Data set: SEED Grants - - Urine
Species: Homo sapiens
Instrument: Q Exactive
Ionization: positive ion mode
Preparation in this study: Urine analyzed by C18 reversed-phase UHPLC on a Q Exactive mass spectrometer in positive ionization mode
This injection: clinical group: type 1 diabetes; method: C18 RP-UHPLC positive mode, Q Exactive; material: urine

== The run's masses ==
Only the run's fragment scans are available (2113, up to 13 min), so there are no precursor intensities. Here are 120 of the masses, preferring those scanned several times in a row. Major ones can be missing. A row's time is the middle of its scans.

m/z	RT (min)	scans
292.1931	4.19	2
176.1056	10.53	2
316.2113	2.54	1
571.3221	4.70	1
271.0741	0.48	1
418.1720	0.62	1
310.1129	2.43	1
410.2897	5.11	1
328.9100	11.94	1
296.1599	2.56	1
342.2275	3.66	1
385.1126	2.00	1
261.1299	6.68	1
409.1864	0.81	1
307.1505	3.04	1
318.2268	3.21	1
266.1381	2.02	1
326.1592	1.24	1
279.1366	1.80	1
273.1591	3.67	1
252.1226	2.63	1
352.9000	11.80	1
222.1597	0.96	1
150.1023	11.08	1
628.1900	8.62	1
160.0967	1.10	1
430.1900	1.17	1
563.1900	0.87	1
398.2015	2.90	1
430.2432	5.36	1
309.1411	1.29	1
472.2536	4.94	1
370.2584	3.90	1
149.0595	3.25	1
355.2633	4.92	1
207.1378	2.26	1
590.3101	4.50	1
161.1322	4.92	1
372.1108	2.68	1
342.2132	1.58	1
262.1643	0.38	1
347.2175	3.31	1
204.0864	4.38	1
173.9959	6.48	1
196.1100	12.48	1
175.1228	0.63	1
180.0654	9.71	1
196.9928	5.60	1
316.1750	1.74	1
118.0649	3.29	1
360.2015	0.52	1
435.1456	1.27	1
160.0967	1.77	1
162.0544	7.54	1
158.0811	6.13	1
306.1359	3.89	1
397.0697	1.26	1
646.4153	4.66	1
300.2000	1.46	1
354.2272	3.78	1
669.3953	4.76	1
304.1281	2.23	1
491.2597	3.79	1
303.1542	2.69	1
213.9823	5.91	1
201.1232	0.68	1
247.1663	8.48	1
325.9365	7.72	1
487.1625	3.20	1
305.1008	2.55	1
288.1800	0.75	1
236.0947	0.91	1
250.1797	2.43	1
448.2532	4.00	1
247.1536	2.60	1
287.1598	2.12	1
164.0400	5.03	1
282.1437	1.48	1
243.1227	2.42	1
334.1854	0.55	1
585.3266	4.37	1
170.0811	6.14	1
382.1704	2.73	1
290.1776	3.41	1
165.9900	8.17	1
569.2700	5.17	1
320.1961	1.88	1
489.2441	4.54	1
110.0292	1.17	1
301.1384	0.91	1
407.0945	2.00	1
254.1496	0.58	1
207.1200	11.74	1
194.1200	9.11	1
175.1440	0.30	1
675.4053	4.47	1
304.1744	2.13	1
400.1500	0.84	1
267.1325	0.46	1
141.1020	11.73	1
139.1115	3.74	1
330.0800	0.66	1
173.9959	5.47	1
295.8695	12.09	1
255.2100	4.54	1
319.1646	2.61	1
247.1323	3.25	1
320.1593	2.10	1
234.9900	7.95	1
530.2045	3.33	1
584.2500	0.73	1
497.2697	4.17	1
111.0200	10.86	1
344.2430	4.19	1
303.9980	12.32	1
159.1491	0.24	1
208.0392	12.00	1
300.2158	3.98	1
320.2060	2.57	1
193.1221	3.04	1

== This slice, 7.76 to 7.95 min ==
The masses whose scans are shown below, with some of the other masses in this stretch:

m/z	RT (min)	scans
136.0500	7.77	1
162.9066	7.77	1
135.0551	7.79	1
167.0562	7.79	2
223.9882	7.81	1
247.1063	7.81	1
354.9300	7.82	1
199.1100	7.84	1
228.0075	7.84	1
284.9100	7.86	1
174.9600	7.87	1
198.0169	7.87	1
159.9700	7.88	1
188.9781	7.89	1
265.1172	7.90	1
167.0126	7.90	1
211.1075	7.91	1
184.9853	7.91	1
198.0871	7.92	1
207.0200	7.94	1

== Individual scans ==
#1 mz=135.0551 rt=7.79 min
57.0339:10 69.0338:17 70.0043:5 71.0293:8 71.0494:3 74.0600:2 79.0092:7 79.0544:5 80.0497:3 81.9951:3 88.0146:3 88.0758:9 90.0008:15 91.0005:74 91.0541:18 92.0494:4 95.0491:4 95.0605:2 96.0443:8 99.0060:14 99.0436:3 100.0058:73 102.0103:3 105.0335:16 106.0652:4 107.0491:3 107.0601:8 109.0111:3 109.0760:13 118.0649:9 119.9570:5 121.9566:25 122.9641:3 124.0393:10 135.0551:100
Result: Ion formula probably C7H7N2O+. Another ion of the same compound would help confirm this.

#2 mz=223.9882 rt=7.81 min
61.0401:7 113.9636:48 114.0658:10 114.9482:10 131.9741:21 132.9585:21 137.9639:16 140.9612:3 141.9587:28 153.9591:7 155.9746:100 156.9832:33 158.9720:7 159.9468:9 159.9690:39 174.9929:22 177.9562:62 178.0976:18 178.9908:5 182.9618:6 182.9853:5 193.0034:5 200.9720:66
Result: Likely inorganic or metal-containing ion. (p = 0.80)

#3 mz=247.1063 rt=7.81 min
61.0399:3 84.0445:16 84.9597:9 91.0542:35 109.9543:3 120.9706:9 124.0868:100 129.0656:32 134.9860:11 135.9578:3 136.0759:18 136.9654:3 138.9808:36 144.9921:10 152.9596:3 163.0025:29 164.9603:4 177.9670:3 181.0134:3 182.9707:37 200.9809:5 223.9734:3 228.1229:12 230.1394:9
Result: Ion formula C13H15N2O3+; adduct and structure open.

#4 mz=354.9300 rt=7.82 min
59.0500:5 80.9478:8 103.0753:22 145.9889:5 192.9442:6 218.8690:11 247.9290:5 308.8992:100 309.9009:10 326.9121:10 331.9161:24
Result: Likely inorganic or metal-containing ion. (p = 0.80)

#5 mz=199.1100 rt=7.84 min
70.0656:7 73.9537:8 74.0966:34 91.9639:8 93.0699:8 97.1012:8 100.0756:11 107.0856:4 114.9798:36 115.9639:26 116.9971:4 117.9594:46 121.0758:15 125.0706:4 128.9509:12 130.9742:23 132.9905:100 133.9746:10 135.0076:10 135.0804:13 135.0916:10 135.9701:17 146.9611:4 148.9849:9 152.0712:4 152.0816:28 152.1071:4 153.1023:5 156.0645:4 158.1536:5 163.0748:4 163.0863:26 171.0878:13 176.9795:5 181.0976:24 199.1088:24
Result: By mass alone: 135.0804 C9H11O+, 97.1012 C7H13+, 93.0699 C7H9+, 74.0966 C4H12N+, 70.0656 C4H8N+. No formula scored well. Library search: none.

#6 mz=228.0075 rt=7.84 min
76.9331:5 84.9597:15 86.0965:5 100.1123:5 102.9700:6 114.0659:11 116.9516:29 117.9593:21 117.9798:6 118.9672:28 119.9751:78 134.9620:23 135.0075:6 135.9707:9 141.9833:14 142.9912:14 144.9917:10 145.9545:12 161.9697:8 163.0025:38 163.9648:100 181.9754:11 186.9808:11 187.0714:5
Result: Likely inorganic or metal-containing ion. (p = 0.80)

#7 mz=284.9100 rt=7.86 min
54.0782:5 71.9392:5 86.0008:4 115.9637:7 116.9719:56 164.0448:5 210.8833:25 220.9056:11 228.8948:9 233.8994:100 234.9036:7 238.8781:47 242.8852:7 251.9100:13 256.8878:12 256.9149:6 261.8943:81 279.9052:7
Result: Likely inorganic or metal-containing ion. (p = 0.80)

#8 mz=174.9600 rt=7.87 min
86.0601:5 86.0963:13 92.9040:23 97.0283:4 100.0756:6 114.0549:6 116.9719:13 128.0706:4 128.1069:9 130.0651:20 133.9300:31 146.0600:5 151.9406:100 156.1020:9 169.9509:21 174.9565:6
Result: Likely inorganic or metal-containing ion. A better scan would help confirm this. (p = 0.78)

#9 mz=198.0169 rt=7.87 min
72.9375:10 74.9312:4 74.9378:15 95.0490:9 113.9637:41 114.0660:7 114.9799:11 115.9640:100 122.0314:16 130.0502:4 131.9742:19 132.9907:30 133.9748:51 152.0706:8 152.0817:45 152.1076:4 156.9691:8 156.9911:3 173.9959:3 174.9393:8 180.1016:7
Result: Likely inorganic or metal-containing ion. A better scan would help confirm this. (p = 0.78)

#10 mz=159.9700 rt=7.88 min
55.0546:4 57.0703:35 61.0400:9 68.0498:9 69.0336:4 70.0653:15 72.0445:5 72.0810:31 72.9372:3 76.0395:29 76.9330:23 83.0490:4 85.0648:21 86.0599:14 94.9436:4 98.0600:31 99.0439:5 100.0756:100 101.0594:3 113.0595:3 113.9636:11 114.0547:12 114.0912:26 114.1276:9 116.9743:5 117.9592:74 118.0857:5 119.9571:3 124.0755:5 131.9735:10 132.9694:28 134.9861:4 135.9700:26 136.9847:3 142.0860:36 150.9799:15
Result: Losses from the precursor: C2H2O to 117.9592, CH2O2 to 113.9636. No formula scored well. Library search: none.

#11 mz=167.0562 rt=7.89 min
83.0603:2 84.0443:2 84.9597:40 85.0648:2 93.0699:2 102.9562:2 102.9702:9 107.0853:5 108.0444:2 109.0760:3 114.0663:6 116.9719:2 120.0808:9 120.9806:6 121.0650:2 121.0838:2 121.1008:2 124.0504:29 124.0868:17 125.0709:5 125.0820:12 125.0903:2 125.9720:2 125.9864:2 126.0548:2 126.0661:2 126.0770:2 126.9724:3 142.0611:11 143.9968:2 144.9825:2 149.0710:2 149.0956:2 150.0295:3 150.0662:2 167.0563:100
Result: Ion C6H7N4O2+, likely [M+H]+ of C6H6N4O2; structure open.

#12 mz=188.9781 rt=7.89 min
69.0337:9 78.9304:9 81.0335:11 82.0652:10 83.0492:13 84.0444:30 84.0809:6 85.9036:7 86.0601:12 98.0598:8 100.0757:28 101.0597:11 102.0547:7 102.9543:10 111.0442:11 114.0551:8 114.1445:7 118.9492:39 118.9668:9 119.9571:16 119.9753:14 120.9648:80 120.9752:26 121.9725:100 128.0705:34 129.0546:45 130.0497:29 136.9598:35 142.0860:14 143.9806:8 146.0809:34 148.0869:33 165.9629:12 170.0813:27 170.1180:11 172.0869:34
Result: Likely inorganic or metal-containing ion. A better scan would help confirm this. (p = 0.78)

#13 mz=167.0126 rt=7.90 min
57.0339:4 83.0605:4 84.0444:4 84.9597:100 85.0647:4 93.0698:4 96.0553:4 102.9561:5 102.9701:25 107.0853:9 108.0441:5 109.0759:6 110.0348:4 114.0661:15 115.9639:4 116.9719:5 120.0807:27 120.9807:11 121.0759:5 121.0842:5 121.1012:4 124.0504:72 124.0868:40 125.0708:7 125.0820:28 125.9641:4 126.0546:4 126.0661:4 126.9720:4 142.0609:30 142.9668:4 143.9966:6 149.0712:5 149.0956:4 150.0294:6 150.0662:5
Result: Likely inorganic or metal-containing ion. A better scan would help confirm this. (p = 0.78)

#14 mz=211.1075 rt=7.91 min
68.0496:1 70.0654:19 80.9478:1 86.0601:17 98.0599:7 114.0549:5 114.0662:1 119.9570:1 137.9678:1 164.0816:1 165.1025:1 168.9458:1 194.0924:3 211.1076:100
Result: [M+H]+ of C10H14N2O3; a weak lead is Cyclic-Pro-hyp, O=C1C2CC(O)CN2C(=O)C2CCCN12 or something close to it. (p = 0.61). Likely class: Carboxylic acids and derivatives.
Peaks: m/z 68.0496 C4H6N+ | m/z 70.0654 C4H8N+ | m/z 86.0601 C4H8NO+ | m/z 98.0599 C5H8NO+ | m/z 114.0549 C5H8NO2+ (C5H7NO lost) | m/z 211.1076 C10H15N2O3+ precursor

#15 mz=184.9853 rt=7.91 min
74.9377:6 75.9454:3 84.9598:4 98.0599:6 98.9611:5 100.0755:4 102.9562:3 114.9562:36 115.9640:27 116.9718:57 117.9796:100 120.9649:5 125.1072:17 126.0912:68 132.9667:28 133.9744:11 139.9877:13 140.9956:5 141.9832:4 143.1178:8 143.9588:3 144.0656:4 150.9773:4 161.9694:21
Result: Likely inorganic or metal-containing ion. (p = 0.80)

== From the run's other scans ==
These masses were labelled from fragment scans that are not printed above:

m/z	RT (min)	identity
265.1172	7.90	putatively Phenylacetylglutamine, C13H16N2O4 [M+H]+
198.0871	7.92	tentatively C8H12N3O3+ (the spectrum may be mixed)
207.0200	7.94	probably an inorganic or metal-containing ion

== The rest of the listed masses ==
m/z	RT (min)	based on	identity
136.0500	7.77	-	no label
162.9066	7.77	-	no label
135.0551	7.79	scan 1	tentatively C7H7N2O+
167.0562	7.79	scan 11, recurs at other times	probably C6H6N4O2 [M+H]+ (perhaps background, or a peak's tail)
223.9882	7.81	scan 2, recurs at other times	probably an inorganic or metal-containing ion (perhaps background, or a peak's tail)
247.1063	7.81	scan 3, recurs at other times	probably C13H15N2O3+ (perhaps background, or a peak's tail)
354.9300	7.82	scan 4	probably an inorganic or metal-containing ion
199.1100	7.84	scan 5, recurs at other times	no label (perhaps background, or a peak's tail)
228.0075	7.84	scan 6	probably an inorganic or metal-containing ion
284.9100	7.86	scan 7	probably an inorganic or metal-containing ion
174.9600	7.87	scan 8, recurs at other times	probably an inorganic or metal-containing ion (perhaps background, or a peak's tail)
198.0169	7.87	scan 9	probably an inorganic or metal-containing ion
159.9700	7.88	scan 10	no label
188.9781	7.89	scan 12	probably an inorganic or metal-containing ion
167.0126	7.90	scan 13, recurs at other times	probably an inorganic or metal-containing ion (perhaps background, or a peak's tail)
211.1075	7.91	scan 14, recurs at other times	tentatively Cyclic-Pro-hyp or an isomer, C10H14N2O3 [M+H]+ (perhaps background, or a peak's tail)
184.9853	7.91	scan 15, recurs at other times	probably an inorganic or metal-containing ion (perhaps background, or a peak's tail)